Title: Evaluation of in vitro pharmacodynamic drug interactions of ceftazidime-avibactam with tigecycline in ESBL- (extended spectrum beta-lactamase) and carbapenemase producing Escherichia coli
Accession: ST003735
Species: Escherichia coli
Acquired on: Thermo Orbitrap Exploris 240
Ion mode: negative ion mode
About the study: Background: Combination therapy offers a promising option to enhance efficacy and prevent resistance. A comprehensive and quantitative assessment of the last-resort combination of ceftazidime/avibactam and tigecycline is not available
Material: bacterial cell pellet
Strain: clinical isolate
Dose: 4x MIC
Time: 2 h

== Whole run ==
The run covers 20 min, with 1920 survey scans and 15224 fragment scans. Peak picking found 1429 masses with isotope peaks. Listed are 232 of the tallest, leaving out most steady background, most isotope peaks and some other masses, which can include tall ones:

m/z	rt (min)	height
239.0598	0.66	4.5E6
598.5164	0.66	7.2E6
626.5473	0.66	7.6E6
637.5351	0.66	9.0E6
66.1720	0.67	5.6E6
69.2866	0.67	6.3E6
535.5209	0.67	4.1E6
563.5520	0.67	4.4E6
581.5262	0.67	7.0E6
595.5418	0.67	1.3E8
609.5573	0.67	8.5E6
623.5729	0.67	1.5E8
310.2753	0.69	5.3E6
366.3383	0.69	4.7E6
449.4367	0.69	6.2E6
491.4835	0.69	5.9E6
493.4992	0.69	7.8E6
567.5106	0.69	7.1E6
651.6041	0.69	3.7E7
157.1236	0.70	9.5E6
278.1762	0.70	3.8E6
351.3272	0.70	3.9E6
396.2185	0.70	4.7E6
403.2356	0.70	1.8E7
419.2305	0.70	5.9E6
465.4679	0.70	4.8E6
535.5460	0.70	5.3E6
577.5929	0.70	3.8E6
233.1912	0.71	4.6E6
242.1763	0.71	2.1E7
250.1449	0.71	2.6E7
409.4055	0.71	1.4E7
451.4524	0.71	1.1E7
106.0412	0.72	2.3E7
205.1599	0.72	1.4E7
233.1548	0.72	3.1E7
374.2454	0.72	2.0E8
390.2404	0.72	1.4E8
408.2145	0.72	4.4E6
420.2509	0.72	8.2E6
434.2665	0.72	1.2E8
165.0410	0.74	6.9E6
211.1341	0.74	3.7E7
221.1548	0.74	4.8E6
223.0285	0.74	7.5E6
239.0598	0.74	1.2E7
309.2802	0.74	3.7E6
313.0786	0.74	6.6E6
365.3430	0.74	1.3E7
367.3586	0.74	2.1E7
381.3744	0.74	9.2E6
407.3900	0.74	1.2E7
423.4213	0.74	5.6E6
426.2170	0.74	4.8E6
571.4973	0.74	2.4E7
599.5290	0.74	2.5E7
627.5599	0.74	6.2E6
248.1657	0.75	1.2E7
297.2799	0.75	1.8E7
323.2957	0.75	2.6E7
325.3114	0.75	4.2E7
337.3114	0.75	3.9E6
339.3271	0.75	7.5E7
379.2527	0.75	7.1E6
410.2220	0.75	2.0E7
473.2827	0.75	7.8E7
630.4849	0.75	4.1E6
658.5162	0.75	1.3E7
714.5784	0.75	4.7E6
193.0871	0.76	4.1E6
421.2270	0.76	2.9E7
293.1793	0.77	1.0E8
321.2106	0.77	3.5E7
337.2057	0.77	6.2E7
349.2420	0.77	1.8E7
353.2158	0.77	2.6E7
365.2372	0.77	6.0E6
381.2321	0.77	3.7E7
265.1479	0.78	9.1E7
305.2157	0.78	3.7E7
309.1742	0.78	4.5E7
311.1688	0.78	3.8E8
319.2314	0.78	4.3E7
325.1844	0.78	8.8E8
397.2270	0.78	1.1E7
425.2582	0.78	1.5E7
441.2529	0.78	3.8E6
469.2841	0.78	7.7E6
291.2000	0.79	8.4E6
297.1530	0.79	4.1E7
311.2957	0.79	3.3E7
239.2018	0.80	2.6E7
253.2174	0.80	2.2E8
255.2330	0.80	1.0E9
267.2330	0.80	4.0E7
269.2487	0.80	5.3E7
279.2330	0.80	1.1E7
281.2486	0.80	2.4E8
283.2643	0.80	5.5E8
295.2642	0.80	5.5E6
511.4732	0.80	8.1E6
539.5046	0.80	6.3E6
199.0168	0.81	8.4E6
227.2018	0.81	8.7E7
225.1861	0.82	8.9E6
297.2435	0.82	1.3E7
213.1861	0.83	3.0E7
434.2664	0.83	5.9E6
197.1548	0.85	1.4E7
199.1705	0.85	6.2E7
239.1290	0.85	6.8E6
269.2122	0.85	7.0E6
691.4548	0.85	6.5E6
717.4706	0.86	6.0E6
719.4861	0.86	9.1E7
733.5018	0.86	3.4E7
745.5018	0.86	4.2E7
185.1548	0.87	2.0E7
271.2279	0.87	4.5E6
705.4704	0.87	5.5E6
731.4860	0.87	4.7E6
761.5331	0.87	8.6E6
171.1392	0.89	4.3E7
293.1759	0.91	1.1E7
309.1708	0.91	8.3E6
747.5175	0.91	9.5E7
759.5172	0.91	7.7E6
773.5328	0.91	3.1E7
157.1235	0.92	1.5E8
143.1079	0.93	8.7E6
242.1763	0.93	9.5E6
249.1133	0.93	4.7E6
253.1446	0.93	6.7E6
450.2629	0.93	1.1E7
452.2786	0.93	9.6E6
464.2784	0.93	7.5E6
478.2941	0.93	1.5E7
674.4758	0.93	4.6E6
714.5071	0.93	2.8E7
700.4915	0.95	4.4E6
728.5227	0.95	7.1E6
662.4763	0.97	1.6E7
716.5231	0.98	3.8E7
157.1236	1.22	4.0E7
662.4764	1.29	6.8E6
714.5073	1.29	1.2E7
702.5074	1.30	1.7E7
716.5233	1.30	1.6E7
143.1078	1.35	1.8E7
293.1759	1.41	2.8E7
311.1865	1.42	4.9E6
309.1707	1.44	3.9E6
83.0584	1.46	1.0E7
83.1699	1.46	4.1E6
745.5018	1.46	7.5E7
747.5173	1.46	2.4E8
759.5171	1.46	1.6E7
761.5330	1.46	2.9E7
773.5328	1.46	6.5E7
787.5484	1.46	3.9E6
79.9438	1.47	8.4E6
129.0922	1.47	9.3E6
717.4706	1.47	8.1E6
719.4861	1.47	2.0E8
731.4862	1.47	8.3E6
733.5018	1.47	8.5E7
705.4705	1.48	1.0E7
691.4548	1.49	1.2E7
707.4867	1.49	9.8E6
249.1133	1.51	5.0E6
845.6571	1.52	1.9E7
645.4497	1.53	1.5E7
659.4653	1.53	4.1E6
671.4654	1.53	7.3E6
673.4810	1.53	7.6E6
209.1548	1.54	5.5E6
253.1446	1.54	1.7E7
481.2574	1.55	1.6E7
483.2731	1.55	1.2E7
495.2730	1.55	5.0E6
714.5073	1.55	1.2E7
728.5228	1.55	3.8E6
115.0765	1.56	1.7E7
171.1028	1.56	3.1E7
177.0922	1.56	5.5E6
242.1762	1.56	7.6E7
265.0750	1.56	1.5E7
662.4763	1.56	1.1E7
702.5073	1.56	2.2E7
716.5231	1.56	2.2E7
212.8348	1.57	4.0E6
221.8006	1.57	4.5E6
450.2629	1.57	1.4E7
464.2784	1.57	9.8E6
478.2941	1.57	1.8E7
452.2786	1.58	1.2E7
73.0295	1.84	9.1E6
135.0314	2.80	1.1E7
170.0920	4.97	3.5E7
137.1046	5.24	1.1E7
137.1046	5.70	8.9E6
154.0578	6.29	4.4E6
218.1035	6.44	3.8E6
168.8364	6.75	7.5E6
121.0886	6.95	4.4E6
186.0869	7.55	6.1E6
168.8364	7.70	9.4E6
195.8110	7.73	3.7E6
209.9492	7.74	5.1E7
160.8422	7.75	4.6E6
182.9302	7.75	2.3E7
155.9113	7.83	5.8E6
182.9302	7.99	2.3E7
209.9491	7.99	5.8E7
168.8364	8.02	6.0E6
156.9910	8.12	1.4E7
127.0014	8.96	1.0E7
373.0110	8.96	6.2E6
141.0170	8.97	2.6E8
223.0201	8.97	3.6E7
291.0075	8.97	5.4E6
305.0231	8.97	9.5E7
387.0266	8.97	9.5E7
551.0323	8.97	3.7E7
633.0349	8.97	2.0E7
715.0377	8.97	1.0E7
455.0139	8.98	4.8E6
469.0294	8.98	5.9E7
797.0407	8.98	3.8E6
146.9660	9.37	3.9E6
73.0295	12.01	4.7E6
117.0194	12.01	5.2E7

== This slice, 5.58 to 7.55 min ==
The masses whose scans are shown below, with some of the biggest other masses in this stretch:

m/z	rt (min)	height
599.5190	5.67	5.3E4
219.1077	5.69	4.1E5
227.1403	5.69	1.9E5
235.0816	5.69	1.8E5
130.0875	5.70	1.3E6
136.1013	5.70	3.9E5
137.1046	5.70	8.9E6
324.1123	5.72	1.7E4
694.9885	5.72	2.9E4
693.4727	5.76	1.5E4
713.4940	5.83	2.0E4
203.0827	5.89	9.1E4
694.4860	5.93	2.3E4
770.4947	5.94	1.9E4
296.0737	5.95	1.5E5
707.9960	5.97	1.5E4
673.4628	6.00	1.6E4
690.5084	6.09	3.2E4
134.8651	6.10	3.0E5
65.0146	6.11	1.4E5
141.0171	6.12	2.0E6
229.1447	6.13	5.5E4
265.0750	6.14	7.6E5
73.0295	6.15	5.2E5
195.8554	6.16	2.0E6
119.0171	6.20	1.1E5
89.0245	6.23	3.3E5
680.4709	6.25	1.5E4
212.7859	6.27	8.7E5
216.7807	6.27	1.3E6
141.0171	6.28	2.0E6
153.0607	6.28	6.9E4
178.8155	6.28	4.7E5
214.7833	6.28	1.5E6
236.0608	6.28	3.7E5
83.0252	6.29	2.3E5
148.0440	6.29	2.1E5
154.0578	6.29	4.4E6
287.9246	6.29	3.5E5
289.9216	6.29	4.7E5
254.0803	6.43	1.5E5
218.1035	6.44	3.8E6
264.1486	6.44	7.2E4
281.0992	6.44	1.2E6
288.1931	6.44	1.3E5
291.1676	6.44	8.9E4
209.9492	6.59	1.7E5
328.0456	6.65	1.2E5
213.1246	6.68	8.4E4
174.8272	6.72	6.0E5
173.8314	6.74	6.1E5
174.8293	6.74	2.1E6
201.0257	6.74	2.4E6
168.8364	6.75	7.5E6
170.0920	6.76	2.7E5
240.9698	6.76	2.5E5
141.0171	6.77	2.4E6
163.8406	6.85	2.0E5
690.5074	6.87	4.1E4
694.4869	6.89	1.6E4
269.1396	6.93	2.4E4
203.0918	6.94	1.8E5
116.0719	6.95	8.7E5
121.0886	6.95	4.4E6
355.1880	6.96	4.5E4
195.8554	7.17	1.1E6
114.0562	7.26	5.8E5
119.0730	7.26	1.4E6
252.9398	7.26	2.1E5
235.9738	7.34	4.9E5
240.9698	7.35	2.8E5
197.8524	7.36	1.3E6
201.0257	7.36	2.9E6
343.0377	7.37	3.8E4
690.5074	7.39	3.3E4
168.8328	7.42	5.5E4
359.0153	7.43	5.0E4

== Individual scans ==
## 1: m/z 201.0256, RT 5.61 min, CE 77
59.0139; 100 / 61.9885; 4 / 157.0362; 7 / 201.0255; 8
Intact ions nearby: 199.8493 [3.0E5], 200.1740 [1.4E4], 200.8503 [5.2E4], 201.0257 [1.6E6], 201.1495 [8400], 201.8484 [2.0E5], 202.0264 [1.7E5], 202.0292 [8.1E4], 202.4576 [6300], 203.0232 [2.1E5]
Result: Candidate ion formulas, none certain: C5H13O4S2- 0.24.

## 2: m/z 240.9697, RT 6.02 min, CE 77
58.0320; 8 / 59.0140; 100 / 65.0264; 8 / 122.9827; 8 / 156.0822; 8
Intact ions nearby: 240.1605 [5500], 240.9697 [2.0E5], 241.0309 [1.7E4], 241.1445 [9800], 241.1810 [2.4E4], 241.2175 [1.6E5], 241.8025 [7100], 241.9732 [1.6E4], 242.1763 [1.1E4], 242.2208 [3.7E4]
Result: No annotation. The spectrum may be mixed.

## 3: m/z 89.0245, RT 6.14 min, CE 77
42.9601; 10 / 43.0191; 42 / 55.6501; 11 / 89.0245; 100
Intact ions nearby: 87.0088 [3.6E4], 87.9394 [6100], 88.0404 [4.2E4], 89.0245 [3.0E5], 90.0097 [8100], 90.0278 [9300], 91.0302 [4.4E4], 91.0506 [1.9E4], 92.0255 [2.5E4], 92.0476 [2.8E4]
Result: The ion is C3H5O3-. This scan alone may not settle the call.
Assigned peaks:
  43.0191: C2H3O- (CH2O2 lost)
  89.0245: precursor

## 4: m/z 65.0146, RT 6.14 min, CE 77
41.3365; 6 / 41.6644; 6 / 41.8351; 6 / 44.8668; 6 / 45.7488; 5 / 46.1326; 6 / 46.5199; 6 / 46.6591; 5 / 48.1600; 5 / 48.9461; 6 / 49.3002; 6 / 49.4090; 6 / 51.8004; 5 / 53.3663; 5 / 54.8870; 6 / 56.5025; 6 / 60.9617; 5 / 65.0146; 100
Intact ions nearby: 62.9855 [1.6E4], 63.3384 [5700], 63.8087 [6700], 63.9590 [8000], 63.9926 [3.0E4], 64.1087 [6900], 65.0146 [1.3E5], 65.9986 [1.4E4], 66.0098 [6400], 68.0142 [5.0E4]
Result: Likely formula C3H2N2 ([M-H]-, ion C3HN2-).

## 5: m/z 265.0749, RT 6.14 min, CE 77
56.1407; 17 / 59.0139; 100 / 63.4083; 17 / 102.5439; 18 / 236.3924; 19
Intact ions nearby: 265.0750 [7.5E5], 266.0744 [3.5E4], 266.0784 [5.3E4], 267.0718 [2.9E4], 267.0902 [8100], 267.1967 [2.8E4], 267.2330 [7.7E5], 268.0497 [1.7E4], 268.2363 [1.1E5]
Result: Best ion formula, uncertain: C10H17O6S-. This scan alone may not settle the call.
Assigned peaks:
  59.0139: C2H3O2-

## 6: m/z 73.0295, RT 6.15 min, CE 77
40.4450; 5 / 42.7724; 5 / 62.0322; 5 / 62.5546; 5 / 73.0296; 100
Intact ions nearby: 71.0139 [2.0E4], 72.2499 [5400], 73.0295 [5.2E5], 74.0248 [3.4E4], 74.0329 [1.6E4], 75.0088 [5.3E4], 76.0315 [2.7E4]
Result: Best ion formula, uncertain: C3H5O2-. This scan alone may not settle the call.

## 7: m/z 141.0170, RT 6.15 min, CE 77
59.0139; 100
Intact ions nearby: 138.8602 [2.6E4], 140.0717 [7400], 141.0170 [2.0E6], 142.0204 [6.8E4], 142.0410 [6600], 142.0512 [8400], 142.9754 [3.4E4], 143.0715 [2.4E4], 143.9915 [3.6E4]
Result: Best ion formula, uncertain: C4H6NaO4-. This ion alone may not settle the call.
Assigned peaks:
  59.0139: C2H3O2- (C2H3NaO2 lost)

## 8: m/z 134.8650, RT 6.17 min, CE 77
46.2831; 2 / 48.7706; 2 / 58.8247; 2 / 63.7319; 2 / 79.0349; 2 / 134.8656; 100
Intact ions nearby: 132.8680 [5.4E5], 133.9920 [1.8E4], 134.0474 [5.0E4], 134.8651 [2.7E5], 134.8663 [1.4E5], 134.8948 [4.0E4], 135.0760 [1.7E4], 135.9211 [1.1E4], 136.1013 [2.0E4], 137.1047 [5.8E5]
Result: Reads as inorganic or metal-containing ion. This scan alone may not settle the call.

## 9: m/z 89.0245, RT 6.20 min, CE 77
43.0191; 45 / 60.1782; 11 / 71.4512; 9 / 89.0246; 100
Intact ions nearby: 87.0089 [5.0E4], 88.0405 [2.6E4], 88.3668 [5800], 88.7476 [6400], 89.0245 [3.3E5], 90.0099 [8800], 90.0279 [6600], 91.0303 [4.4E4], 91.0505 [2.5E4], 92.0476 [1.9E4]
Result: The ion is C3H5O3-. This scan alone may not settle the call.
Assigned peaks:
  43.0191: C2H3O- (CH2O2 lost)
  89.0246: precursor

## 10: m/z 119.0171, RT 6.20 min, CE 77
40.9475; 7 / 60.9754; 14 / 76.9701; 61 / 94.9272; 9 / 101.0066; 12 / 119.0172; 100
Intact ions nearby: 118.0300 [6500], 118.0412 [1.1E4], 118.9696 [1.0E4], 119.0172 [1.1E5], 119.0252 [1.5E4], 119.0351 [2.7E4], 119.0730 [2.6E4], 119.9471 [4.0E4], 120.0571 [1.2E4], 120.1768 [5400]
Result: Best ion formula, uncertain: C4H7O2S-. Class: Sulfonyls.
Assigned peaks:
  60.9754: CHOS- (C3H6O lost)
  76.9701: CHO2S- (C3H6 lost)
  101.0066: C4H5OS- (H2O lost)
  119.0172: precursor

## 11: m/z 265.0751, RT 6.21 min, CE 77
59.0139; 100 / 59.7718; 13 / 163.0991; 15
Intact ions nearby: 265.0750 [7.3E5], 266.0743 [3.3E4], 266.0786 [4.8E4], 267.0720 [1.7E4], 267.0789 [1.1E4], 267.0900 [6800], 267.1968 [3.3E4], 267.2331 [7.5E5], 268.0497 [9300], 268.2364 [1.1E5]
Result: Best ion formula, uncertain: C10H17O6S-. This scan alone may not settle the call.
Assigned peaks:
  59.0139: C2H3O2-

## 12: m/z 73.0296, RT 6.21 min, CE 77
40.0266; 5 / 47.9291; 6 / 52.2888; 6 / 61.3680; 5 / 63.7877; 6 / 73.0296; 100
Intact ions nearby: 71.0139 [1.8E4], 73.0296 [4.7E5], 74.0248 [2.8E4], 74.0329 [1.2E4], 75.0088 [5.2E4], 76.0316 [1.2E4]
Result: The ion is C3H5O2-. This scan alone may not settle the call.

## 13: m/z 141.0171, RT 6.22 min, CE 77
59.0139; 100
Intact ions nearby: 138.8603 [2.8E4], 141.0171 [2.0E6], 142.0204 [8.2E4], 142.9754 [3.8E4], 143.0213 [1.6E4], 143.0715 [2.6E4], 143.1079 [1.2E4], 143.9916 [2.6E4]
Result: Best ion formula, uncertain: C4H6NaO4-. This ion alone may not settle the call.
Assigned peaks:
  59.0139: C2H3O2- (C2H3NaO2 lost)

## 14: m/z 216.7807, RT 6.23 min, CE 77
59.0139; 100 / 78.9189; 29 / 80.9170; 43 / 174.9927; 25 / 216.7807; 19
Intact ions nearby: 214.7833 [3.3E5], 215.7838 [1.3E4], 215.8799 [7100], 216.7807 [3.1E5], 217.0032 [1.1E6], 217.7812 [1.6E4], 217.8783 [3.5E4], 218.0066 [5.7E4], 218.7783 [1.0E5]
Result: Reads as inorganic or metal-containing ion. The spectrum may be mixed.

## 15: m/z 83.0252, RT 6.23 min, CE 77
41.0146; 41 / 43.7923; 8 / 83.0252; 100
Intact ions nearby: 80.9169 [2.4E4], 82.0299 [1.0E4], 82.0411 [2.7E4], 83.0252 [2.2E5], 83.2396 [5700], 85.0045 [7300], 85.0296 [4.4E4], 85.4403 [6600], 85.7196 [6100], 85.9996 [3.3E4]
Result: Likely formula C3H4N2O ([M-H]-, ion C3H3N2O-). This scan alone may not settle the call.
Ranked candidates for C3H4N2O [M-H]-:
  N-cyanoacetamide, CC(=O)NC#N: 43%
  something else: 57%

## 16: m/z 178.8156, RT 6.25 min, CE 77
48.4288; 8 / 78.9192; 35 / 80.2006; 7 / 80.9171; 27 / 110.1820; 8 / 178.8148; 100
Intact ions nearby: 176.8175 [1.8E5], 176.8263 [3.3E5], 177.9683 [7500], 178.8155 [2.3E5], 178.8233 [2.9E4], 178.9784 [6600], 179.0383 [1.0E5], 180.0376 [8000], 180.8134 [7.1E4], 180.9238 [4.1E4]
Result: Reads as inorganic or metal-containing ion. This scan alone may not settle the call.

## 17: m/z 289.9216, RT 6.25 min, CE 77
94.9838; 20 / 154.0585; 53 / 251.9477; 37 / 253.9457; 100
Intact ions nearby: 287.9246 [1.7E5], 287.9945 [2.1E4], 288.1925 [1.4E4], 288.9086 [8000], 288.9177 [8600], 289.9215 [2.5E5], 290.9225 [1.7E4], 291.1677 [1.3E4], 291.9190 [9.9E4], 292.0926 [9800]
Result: Reads as inorganic or metal-containing ion.

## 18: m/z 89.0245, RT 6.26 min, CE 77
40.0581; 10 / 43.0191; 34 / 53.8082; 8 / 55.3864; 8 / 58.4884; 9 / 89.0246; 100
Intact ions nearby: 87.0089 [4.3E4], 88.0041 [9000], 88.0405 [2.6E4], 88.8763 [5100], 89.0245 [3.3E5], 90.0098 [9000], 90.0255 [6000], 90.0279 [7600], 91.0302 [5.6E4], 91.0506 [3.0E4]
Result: The ion is C3H5O3-. This scan alone may not settle the call.

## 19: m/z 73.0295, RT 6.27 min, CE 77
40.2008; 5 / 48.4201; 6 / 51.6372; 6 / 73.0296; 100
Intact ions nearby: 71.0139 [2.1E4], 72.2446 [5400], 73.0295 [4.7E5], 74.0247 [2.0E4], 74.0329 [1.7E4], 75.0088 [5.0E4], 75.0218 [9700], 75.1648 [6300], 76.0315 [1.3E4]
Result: The ion is C3H5O2-. This scan alone may not settle the call.

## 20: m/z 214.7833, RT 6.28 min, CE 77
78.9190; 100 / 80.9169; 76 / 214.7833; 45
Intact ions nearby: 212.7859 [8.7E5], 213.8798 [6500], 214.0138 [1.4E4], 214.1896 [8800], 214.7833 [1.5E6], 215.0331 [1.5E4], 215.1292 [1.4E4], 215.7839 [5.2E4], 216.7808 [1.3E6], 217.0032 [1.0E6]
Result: Reads as inorganic or metal-containing ion. This scan alone may not settle the call.

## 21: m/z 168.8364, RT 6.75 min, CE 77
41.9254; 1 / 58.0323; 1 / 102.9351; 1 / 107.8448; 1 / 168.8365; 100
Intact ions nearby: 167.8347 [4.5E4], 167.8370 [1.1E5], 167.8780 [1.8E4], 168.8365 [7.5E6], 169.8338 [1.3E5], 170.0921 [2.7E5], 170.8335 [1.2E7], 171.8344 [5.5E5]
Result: Reads as inorganic or metal-containing ion.

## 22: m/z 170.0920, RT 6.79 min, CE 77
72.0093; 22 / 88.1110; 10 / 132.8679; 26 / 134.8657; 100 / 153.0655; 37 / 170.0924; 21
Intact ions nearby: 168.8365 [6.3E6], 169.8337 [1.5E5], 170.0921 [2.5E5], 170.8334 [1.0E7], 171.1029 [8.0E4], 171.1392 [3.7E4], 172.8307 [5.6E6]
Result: Precursor loses NH3 to 153.0655.

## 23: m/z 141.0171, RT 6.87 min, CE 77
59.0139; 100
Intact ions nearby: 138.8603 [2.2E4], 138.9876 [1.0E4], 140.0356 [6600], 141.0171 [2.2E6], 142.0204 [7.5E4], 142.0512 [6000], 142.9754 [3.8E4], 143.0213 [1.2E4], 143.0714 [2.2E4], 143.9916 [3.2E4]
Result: Best ion formula, uncertain: C4H6NaO4-. This ion alone may not settle the call.
Assigned peaks:
  59.0139: C2H3O2- (C2H3NaO2 lost)

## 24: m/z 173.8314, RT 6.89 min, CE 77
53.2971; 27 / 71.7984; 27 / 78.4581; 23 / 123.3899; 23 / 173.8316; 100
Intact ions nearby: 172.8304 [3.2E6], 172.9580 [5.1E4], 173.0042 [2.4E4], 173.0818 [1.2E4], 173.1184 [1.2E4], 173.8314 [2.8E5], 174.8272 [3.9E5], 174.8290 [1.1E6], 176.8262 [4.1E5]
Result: Reads as inorganic or metal-containing ion. This scan alone may not settle the call.

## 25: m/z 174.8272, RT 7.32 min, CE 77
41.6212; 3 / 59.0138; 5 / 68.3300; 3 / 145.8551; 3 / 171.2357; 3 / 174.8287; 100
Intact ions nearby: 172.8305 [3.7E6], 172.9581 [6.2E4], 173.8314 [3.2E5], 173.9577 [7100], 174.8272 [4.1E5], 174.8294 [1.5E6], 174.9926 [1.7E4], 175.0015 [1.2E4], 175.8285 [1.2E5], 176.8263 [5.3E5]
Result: Reads as inorganic or metal-containing ion. This scan alone may not settle the call.

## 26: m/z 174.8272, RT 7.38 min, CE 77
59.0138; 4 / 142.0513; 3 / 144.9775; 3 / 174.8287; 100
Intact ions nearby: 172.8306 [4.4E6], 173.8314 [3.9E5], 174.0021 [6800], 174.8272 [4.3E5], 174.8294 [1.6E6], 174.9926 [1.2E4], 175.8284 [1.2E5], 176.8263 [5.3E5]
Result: Reads as inorganic or metal-containing ion. This scan alone may not settle the call.

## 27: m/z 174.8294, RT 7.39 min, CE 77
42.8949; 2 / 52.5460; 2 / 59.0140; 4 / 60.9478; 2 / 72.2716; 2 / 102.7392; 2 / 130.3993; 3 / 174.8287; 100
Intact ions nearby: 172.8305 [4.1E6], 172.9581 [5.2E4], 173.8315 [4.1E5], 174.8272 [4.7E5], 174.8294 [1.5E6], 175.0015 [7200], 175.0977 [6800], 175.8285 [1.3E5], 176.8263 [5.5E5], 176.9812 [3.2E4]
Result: Reads as inorganic or metal-containing ion. This scan alone may not settle the call.

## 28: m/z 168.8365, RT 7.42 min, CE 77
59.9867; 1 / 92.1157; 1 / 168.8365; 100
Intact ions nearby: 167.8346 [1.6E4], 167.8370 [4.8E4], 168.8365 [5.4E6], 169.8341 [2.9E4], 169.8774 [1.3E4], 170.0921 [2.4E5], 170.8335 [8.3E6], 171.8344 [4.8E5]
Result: Reads as inorganic or metal-containing ion. This scan alone may not settle the call.

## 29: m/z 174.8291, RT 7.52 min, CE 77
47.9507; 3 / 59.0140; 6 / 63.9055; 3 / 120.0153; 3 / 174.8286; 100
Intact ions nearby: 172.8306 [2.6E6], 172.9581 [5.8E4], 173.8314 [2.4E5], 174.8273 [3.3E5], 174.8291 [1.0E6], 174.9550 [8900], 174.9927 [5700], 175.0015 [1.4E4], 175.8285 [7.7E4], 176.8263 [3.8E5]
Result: Reads as inorganic or metal-containing ion. This scan alone may not settle the call.

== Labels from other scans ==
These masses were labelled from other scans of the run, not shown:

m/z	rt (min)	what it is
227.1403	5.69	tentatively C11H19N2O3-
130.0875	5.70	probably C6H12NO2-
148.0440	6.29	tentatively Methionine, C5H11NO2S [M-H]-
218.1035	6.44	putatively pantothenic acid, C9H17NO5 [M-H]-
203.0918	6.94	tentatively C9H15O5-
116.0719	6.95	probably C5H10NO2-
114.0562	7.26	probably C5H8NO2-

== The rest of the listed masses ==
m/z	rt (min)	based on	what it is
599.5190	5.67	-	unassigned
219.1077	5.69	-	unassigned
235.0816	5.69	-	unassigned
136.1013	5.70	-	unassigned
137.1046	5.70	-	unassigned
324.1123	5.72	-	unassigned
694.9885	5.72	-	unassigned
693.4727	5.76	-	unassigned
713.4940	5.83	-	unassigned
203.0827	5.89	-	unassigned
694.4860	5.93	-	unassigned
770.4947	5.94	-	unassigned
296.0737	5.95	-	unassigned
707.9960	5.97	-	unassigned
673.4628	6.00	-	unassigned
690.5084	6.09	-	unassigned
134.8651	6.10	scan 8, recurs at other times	probably an inorganic or metal-containing ion (perhaps background, or a peak's tail)
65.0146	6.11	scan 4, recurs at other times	probably C3H2N2 [M-H]- (perhaps background, or a peak's tail)
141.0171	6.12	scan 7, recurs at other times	tentatively C4H6NaO4- (perhaps background, or a peak's tail)
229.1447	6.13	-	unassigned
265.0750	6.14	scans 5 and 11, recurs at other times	tentatively C10H17O6S- (perhaps background, or a peak's tail)
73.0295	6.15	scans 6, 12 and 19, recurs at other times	tentatively C3H5O2- (perhaps background, or a peak's tail)
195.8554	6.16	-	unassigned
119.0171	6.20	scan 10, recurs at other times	tentatively C4H7O2S- (perhaps background, or a peak's tail)
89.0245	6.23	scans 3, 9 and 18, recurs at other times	probably C3H5O3- (perhaps background, or a peak's tail)
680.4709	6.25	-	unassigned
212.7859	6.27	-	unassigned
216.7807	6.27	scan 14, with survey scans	probably an isotope peak of 214.7833
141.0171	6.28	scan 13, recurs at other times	tentatively C4H6NaO4- (perhaps background, or a peak's tail)
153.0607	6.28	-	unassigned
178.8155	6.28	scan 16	probably an inorganic or metal-containing ion
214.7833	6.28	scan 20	probably an inorganic or metal-containing ion
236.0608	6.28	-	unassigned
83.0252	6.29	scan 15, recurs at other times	probably C3H4N2O [M-H]- (perhaps background, or a peak's tail)
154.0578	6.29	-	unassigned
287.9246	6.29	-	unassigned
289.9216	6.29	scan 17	probably an inorganic or metal-containing ion
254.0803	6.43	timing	probably [M+Cl]- of the molecule that gives 218.1035 (putatively pantothenic acid)
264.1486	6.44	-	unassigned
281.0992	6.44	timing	probably [M+NO3]- of the molecule that gives 218.1035 (putatively pantothenic acid)
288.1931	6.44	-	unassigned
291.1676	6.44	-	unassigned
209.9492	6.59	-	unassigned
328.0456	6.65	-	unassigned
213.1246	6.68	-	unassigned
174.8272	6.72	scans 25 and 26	probably an inorganic or metal-containing ion
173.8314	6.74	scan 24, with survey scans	probably an isotope peak of 170.8334
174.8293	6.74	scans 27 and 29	probably an inorganic or metal-containing ion
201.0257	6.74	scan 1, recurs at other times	unassigned (perhaps background, or a peak's tail)
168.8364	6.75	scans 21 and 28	probably an inorganic or metal-containing ion
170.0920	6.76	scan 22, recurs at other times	unassigned (perhaps background, or a peak's tail)
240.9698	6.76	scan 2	unassigned
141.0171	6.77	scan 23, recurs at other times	tentatively C4H6NaO4- (perhaps background, or a peak's tail)
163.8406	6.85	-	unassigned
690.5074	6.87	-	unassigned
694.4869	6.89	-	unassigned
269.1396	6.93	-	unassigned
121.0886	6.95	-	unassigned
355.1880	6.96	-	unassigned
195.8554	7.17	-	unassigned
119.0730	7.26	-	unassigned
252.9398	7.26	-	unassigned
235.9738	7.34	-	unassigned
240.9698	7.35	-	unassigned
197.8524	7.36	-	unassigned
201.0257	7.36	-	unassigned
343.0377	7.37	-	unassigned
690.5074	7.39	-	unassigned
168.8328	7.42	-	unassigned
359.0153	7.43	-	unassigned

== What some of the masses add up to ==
- At 6.44 min, 3 masses probably come from one molecule, putatively pantothenic acid (C9H17NO5): 218.1035 [M-H]-, 254.0803 [M+Cl]- and 281.0992 [M+NO3]-.